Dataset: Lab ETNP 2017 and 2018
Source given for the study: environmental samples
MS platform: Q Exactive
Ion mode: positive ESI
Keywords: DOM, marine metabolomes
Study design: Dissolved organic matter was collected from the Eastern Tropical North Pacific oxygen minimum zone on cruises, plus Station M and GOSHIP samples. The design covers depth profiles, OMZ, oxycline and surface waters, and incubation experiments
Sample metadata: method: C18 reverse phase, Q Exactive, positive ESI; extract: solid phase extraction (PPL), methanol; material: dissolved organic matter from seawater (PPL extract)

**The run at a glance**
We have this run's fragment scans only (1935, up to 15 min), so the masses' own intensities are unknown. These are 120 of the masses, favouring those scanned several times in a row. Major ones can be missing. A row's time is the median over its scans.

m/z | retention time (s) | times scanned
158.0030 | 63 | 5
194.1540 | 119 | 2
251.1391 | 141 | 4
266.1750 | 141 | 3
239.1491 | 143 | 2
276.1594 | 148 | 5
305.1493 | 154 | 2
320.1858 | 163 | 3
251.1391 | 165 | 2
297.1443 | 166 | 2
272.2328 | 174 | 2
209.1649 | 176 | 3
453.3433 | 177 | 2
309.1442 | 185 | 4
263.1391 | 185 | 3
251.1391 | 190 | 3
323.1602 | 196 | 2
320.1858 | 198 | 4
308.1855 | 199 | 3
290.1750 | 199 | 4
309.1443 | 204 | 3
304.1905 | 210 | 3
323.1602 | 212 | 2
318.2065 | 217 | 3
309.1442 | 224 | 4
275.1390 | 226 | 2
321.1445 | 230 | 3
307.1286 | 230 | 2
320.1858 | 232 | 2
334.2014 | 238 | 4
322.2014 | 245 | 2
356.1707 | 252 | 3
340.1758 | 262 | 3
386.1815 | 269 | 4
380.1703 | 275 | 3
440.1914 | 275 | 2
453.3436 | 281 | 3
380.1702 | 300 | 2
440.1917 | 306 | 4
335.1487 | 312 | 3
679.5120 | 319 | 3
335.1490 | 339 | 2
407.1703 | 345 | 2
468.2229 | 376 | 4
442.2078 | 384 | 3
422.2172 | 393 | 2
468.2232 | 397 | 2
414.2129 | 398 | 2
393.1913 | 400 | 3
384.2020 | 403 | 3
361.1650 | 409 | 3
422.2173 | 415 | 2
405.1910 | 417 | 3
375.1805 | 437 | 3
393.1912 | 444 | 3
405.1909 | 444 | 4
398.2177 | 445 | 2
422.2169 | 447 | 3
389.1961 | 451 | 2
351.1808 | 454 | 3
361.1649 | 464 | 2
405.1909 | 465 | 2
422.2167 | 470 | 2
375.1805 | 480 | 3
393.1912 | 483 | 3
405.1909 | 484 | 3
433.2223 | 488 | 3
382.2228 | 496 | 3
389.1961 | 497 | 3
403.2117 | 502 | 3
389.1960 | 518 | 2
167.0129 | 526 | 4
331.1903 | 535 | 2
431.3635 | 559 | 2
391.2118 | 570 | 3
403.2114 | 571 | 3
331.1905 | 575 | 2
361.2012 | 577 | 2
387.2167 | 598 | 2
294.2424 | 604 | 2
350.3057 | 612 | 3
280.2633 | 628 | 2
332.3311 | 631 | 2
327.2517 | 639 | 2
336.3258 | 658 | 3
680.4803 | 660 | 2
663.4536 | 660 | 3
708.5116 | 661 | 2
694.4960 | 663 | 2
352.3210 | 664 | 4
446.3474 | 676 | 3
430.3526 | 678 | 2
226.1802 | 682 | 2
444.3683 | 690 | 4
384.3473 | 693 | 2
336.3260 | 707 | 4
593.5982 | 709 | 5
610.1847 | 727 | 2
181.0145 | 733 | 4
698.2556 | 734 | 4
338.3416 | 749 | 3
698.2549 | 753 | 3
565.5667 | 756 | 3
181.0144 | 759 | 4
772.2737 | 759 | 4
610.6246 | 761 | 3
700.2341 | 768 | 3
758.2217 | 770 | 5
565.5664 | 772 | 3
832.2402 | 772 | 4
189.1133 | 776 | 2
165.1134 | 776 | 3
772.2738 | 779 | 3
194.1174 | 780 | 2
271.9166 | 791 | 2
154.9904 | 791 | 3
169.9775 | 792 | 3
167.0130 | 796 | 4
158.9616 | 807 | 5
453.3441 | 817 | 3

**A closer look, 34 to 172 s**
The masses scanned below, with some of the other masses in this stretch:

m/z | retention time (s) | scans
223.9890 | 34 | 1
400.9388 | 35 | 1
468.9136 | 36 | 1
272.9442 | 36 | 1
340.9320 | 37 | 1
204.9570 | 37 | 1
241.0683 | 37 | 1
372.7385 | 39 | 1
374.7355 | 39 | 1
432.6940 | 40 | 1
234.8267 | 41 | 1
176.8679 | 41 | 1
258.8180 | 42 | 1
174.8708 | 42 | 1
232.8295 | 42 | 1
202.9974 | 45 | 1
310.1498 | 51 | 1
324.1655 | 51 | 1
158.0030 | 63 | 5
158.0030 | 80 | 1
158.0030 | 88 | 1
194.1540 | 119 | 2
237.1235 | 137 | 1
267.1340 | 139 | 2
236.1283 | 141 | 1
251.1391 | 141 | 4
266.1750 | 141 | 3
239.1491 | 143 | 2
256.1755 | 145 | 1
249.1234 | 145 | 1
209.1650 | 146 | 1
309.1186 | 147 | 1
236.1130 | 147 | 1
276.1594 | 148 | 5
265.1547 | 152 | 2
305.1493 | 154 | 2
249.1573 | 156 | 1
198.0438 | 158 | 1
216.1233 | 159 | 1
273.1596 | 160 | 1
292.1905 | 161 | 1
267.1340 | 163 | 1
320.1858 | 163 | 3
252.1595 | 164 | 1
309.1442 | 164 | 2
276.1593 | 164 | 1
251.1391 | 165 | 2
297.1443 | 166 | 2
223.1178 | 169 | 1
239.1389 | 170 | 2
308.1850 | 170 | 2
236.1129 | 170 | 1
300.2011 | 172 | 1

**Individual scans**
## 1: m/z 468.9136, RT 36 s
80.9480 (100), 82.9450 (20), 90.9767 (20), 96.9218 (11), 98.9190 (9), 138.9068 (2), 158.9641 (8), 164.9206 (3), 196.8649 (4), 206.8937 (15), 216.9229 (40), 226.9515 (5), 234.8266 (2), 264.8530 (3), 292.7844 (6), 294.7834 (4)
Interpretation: Likely inorganic or metal-containing ion.

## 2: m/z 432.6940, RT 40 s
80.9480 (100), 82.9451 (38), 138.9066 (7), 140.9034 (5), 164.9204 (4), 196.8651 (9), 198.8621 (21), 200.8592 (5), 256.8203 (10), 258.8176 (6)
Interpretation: Likely inorganic or metal-containing ion.

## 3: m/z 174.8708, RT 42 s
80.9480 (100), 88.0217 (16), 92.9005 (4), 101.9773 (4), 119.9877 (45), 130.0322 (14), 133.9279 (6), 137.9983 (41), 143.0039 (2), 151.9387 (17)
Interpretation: Likely inorganic or metal-containing ion.

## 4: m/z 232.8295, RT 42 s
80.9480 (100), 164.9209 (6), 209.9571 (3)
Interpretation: Likely inorganic or metal-containing ion.

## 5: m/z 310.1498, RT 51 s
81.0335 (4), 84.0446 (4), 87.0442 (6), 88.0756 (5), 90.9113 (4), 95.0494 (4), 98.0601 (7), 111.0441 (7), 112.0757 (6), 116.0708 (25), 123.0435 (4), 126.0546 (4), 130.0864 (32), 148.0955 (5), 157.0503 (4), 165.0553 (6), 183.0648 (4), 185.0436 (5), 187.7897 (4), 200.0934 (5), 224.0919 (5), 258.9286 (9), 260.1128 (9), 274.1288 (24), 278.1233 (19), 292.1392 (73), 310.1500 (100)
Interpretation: Likely formula C12H23NO8 ([M+H]+, ion C12H24NO8+).
Peak formulas, by exact mass:
- 310.1500: C12H24NO8+ (precursor)
- 292.1392: C12H22NO7+
- 278.1233: C11H20NO7+
- 274.1288: C12H20NO6+
- 260.1128: C11H18NO6+
- 224.0919: C11H14NO4+
- 183.0648: C9H11O4+
- 165.0553: C9H9O3+
- 157.0503: C7H9O4+
- 130.0864: C6H12NO2+
- 126.0546: C6H8NO2+
- 123.0435: C7H7O2+
- 116.0708: C5H10NO2+
- 112.0757: C6H10NO+
- 111.0441: C6H7O2+
- 98.0601: C5H8NO+
- 95.0494: C6H7O+
- 88.0756: C4H10NO+
- 87.0442: C4H7O2+
- 84.0446: C4H6NO+
- 81.0335: C5H5O+

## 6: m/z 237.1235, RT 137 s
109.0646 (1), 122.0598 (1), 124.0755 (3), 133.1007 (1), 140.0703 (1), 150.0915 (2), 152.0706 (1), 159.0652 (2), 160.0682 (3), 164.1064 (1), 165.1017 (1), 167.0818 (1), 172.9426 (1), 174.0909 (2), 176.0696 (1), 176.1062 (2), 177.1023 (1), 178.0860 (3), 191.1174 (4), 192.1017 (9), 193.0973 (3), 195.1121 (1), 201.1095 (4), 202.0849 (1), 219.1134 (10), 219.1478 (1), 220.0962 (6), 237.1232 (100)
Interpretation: The ion is C12H17N2O3+.
Peak formulas, by exact mass:
- 237.1232: C12H17N2O3+ (precursor)
- 220.0962: C12H14NO3+
- 219.1134: C12H15N2O2+
- 195.1121: C10H15N2O2+
- 193.0973: C10H13N2O2+
- 192.1017: C11H14NO2+
- 191.1174: C11H15N2O+
- 178.0860: C10H12NO2+
- 177.1023: C10H13N2O+
- 176.1062: C11H14NO+
- 176.0696: C10H10NO2+
- 174.0909: C11H12NO+
- 167.0818: C8H11N2O2+
- 165.1017: C9H13N2O+
- 164.1064: C10H14NO+
- 152.0706: C8H10NO2+
- 150.0915: C9H12NO+
- 140.0703: C7H10NO2+
- 133.1007: C10H13+
- 124.0755: C7H10NO+
- 122.0598: C7H8NO+
- 109.0646: C7H9O+

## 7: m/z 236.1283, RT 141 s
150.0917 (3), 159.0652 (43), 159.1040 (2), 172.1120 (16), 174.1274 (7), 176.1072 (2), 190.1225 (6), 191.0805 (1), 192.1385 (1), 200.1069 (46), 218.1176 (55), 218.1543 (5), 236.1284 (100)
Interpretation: The ion is C13H18NO3+.
Peak formulas, by exact mass:
- 236.1284: C13H18NO3+ (precursor)
- 218.1176: C13H16NO2+
- 200.1069: C13H14NO+
- 190.1225: C12H16NO+
- 174.1274: C12H16N+
- 172.1120: C12H14N+
- 150.0917: C9H12NO+

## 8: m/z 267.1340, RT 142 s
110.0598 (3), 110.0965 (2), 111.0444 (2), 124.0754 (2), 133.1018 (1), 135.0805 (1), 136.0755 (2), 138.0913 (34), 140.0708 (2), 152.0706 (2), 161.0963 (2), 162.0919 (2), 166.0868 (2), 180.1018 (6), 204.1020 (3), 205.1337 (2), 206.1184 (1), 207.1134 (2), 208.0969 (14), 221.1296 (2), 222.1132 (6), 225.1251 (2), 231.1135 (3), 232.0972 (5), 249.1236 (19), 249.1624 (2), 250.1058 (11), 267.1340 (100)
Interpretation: The ion is C13H19N2O4+.
Peak formulas, by exact mass:
- 267.1340: C13H19N2O4+ (precursor)
- 249.1236: C13H17N2O3+
- 232.0972: C13H14NO3+
- 231.1135: C13H15N2O2+
- 222.1132: C12H16NO3+
- 208.0969: C11H14NO3+
- 207.1134: C11H15N2O2+
- 206.1184: C12H16NO2+
- 205.1337: C12H17N2O+
- 204.1020: C12H14NO2+
- 180.1018: C10H14NO2+
- 166.0868: C9H12NO2+
- 162.0919: C10H12NO+
- 161.0963: C11H13O+
- 152.0706: C8H10NO2+
- 140.0708: C7H10NO2+
- 138.0913: C8H12NO+
- 136.0755: C8H10NO+
- 135.0805: C9H11O+
- 133.1018: C10H13+
- 124.0754: C7H10NO+
- 111.0444: C6H7O2+
- 110.0965: C7H12N+
- 110.0598: C6H8NO+

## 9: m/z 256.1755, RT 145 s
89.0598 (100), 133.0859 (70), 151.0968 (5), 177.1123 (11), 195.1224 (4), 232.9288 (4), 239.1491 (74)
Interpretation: Best structure, with high confidence: pentaethylene glycol, OCCOCCOCCOCCOCCO (C10H22O6, [M+NH4]+). Likely class: Organooxygen compounds.
Ranked candidates for C10H22O6 [M+NH4]+:
- 0.91 pentaethylene glycol, OCCOCCOCCOCCOCCO
- 0.09 other
Peak formulas, by exact mass:
- 239.1491: C10H23O6+
- 177.1123: C8H17O4+
- 151.0968: C6H15O4+
- 133.0859: C6H13O3+
- 89.0598: C4H9O2+

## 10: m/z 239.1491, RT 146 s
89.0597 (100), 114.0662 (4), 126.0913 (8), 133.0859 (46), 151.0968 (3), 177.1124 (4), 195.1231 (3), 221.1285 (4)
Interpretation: Elutes with scan 9, and together they fit one molecule, C10H22O6, as [M+NH4]+ there and [M+H]+ here. That would make the ion C10H23O6+.
Peak formulas, by exact mass:
- 177.1124: C8H17O4+
- 133.0859: C6H13O3+
- 89.0597: C4H9O2+

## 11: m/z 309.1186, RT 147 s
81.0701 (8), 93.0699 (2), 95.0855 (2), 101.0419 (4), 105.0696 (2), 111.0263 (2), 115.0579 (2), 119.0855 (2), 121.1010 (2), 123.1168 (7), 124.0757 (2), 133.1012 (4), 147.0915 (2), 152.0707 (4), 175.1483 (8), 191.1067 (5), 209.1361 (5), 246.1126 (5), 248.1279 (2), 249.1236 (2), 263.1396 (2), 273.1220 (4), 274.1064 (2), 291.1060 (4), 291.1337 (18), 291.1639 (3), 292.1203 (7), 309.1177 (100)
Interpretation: Fragments with one fitting formula: 152.0707 C8H10NO2+, 147.0915 C9H11N2+, 124.0757 C7H10NO+, 105.0696 C8H9+, 95.0855 C7H11+, 93.0699 C7H9+, 81.0701 C6H9+. No formula scored well. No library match.

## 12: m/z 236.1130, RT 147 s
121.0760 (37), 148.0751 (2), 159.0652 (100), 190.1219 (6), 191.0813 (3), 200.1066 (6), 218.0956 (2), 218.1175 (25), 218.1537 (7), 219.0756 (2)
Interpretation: Likely triacetin, CC(=O)OCC(COC(C)=O)OC(C)=O (C9H14O6, [M+NH4]+). A better scan would help confirm this.
Ranked candidates for C9H14O6 [M+NH4]+:
- 0.76 triacetin, CC(=O)OCC(COC(C)=O)OC(C)=O
- 0.04 1,1-diacetyloxypropan-2-yl acetate, CC(=O)OC(C)C(OC(C)=O)OC(C)=O
- 0.20 other
Peak formulas, by exact mass:
- 159.0652: C7H11O4+

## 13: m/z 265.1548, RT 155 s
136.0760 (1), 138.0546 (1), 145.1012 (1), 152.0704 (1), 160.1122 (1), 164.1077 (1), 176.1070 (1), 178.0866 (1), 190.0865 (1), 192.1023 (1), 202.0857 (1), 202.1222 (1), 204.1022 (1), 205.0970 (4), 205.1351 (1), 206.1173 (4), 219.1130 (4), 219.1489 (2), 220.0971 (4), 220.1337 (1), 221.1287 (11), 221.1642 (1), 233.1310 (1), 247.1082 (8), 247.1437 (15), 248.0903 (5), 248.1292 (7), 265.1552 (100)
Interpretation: The ion is C14H21N2O3+.
Peak formulas, by exact mass:
- 265.1552: C14H21N2O3+ (precursor)
- 248.1292: C14H18NO3+
- 247.1437: C14H19N2O2+
- 221.1642: C13H21N2O+
- 221.1287: C12H17N2O2+
- 220.1337: C13H18NO2+
- 220.0971: C12H14NO3+
- 219.1489: C13H19N2O+
- 219.1130: C12H15N2O2+
- 206.1173: C12H16NO2+
- 205.0970: C11H13N2O2+
- 204.1022: C12H14NO2+
- 202.1222: C13H16NO+
- 202.0857: C12H12NO2+
- 192.1023: C11H14NO2+
- 190.0865: C11H12NO2+
- 178.0866: C10H12NO2+
- 176.1070: C11H14NO+
- 164.1077: C10H14NO+
- 160.1122: C11H14N+
- 152.0704: C8H10NO2+
- 145.1012: C11H13+
- 138.0546: C7H8NO2+
- 136.0760: C8H10NO+

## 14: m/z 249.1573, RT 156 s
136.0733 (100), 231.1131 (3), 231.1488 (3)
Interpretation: The ion is C12H22N2NaO2+.
Peak formulas, by exact mass:
- 136.0733: C6H11NNaO+

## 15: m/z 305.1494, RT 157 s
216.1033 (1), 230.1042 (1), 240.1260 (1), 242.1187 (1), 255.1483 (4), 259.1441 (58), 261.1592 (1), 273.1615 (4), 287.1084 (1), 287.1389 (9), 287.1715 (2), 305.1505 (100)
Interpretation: The ion is C16H21N2O4+.
Ranked candidates for C16H20N2O4 [M+H]+:
- 0.06 O=C1CC2OCC=C3CN4CCC5(C(=O)O)C(N1)C2C3CC45
- 0.05 CCC1=C(C=C2NC(=O)C(CCC(=O)O)=C2C)NC(=O)C1C
- 0.04 CCC1C(=O)NC(C=C2NC(=O)C(CCC(=O)O)=C2C)=C1C
- 0.85 other
Peak formulas, by exact mass:
- 305.1505: C16H21N2O4+ (precursor)
- 287.1389: C16H19N2O3+
- 259.1441: C15H19N2O2+

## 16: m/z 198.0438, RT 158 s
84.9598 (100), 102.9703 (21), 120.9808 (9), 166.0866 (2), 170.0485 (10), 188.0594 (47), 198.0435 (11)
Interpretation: Reads as calcium adduct ion (CaC7H12NO3+).

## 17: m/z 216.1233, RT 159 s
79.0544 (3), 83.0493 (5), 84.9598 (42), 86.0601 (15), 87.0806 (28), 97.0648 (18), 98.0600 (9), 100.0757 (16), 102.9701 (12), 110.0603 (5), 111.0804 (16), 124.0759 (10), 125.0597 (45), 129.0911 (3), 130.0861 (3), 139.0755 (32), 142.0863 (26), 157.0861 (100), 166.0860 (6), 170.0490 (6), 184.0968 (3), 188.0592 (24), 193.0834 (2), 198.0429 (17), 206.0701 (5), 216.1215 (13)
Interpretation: Likely formula C10H17NO4 ([M+H]+, ion C10H18NO4+).
Peak formulas, by exact mass:
- 216.1215: C10H18NO4+ (precursor)
- 166.0860: C9H12NO2+
- 157.0861: C8H13O3+
- 142.0863: C7H12NO2+
- 139.0755: C8H11O2+
- 125.0597: C7H9O2+
- 124.0759: C7H10NO+
- 111.0804: C7H11O+
- 110.0603: C6H8NO+
- 100.0757: C5H10NO+
- 98.0600: C5H8NO+
- 97.0648: C6H9O+
- 87.0806: C5H11O+
- 86.0601: C4H8NO+
- 83.0493: C5H7O+

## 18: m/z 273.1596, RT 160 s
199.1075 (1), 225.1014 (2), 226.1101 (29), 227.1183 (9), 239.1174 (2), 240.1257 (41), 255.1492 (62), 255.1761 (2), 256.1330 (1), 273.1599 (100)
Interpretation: Likely formula C16H20N2O2 ([M+H]+, ion C16H21N2O2+).
Peak formulas, by exact mass:
- 273.1599: C16H21N2O2+ (precursor)
- 255.1492: C16H19N2O+
- 240.1257: C15H16N2O+•
- 227.1183: C14H15N2O+
- 226.1101: C14H14N2O+•

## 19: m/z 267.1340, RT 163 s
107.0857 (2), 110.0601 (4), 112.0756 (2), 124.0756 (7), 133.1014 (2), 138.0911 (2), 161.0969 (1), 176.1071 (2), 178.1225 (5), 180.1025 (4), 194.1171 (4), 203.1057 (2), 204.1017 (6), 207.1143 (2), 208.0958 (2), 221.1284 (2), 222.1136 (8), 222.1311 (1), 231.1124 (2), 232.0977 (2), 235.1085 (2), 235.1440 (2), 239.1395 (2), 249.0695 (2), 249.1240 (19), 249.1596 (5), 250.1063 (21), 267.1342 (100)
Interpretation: The ion is C13H19N2O4+.
Peak formulas, by exact mass:
- 267.1342: C13H19N2O4+ (precursor)
- 250.1063: C13H16NO4+
- 249.1240: C13H17N2O3+
- 239.1395: C12H19N2O3+
- 235.1085: C12H15N2O3+
- 232.0977: C13H14NO3+
- 231.1124: C13H15N2O2+
- 221.1284: C12H17N2O2+
- 204.1017: C12H14NO2+
- 194.1171: C11H16NO2+
- 180.1025: C10H14NO2+
- 178.1225: C11H16NO+
- 176.1071: C11H14NO+
- 161.0969: C11H13O+
- 138.0911: C8H12NO+
- 133.1014: C10H13+
- 124.0756: C7H10NO+
- 112.0756: C6H10NO+
- 110.0601: C6H8NO+
- 107.0857: C8H11+

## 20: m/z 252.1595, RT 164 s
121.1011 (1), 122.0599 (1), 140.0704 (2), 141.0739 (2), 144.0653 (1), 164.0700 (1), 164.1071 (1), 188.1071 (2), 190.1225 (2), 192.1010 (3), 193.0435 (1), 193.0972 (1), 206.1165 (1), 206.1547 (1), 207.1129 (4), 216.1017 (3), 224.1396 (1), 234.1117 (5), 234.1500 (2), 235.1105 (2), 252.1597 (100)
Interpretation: Best ion formula, uncertain: C14H22NO3+.

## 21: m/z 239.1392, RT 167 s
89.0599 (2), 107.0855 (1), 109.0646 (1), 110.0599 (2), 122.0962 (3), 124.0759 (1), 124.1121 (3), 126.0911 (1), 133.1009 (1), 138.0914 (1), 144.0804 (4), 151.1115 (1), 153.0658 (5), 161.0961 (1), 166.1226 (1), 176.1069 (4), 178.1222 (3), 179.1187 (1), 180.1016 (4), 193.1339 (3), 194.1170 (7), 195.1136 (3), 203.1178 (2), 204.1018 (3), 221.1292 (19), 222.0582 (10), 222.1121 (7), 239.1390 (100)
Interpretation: The ion is C12H19N2O3+.
Peak formulas, by exact mass:
- 239.1390: C12H19N2O3+ (precursor)
- 222.1121: C12H16NO3+
- 221.1292: C12H17N2O2+
- 204.1018: C12H14NO2+
- 203.1178: C12H15N2O+
- 195.1136: C10H15N2O2+
- 194.1170: C11H16NO2+
- 193.1339: C11H17N2O+
- 180.1016: C10H14NO2+
- 179.1187: C10H15N2O+
- 178.1222: C11H16NO+
- 176.1069: C11H14NO+
- 166.1226: C10H16NO+
- 161.0961: C11H13O+
- 153.0658: C7H9N2O2+
- 151.1115: C10H15O+
- 144.0804: C10H10N+
- 138.0914: C8H12NO+
- 133.1009: C10H13+
- 126.0911: C7H12NO+
- 124.1121: C8H14N+
- 124.0759: C7H10NO+
- 122.0962: C8H12N+
- 110.0599: C6H8NO+
- 109.0646: C7H9O+
- 107.0855: C8H11+

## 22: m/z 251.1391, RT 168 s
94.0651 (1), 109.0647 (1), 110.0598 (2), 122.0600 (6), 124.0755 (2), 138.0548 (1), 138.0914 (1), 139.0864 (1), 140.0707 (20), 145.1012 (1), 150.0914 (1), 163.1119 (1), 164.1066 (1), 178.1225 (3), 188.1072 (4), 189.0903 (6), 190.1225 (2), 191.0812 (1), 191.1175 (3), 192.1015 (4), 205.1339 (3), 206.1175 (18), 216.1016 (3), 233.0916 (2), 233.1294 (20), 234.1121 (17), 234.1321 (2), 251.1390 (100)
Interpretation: Likely formula C13H18N2O3 ([M+H]+, ion C13H19N2O3+).
Peak formulas, by exact mass:
- 251.1390: C13H19N2O3+ (precursor)
- 234.1121: C13H16NO3+
- 233.1294: C13H17N2O2+
- 216.1016: C13H14NO2+
- 206.1175: C12H16NO2+
- 205.1339: C12H17N2O+
- 192.1015: C11H14NO2+
- 191.1175: C11H15N2O+
- 191.0812: C10H11N2O2+
- 190.1225: C12H16NO+
- 189.0903: C12H13O2+
- 188.1072: C12H14NO+
- 178.1225: C11H16NO+
- 164.1066: C10H14NO+
- 163.1119: C11H15O+
- 150.0914: C9H12NO+
- 145.1012: C11H13+
- 140.0707: C7H10NO2+
- 139.0864: C7H11N2O+
- 138.0914: C8H12NO+
- 138.0548: C7H8NO2+
- 124.0755: C7H10NO+
- 122.0600: C7H8NO+
- 110.0598: C6H8NO+
- 109.0647: C7H9O+
- 94.0651: C6H8N+

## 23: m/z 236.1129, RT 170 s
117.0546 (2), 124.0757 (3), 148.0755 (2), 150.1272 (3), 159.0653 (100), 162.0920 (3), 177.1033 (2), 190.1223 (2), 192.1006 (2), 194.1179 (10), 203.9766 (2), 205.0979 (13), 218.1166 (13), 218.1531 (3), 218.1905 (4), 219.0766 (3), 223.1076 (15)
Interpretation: Likely triacetin, CC(=O)OCC(COC(C)=O)OC(C)=O (C9H14O6, [M+NH4]+).
Ranked candidates for C9H14O6 [M+NH4]+:
- 0.78 triacetin, CC(=O)OCC(COC(C)=O)OC(C)=O
- 0.04 1,1-diacetyloxypropan-2-yl acetate, CC(=O)OC(C)C(OC(C)=O)OC(C)=O
- 0.18 other
Peak formulas, by exact mass:
- 159.0653: C7H11O4+

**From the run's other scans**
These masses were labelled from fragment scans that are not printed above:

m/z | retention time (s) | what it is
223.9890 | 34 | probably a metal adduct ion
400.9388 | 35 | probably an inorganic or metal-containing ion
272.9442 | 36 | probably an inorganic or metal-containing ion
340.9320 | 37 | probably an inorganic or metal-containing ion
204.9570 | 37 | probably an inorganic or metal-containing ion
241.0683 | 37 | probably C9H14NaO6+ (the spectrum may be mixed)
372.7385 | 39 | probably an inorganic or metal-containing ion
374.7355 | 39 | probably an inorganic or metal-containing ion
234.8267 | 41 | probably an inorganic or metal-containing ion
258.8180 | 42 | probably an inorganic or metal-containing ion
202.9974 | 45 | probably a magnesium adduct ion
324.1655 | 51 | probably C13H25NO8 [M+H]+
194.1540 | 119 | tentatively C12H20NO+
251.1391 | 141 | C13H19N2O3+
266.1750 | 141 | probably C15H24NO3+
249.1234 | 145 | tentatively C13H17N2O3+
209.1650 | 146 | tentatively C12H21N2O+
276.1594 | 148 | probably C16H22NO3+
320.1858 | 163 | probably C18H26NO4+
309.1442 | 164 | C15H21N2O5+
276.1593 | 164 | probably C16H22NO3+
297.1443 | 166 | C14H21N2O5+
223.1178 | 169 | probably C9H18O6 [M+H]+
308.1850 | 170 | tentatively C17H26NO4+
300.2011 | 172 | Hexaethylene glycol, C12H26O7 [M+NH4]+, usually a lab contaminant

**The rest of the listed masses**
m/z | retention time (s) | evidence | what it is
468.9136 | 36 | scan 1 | probably an inorganic or metal-containing ion
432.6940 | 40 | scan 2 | probably an inorganic or metal-containing ion
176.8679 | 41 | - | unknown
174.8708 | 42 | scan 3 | probably an inorganic or metal-containing ion
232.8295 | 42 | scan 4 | probably an inorganic or metal-containing ion
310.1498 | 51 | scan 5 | probably C12H23NO8 [M+H]+
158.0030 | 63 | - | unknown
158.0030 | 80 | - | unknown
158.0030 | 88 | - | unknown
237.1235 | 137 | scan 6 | C12H17N2O3+
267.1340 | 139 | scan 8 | C13H19N2O4+
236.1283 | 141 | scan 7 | C13H18NO3+
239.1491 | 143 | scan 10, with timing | probably [M+H]+ of the molecule that gives 256.1755 (pentaethylene glycol), usually a lab contaminant
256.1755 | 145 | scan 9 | pentaethylene glycol, C10H22O6 [M+NH4]+, usually a lab contaminant
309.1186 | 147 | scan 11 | unknown
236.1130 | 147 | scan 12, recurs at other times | likely triacetin, C9H14O6 [M+NH4]+ (perhaps background, or a peak's tail)
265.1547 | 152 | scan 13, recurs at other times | C14H21N2O3+ (perhaps background, or a peak's tail)
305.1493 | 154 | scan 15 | C16H21N2O4+
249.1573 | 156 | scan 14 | C12H22N2NaO2+
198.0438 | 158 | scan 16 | probably a calcium adduct ion
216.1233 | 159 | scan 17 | probably C10H17NO4 [M+H]+
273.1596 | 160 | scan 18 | probably C16H20N2O2 [M+H]+
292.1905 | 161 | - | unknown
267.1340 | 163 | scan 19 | C13H19N2O4+
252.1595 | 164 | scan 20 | tentatively C14H22NO3+
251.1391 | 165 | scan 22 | probably C13H18N2O3 [M+H]+
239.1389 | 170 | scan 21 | C12H19N2O3+
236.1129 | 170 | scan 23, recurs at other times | likely triacetin, C9H14O6 [M+NH4]+ (perhaps background, or a peak's tail)

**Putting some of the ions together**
- At 145 s, 2 masses probably come from one molecule, pentaethylene glycol (C10H22O6), usually a lab contaminant: 256.1755 [M+NH4]+ and 239.1491 [M+H]+.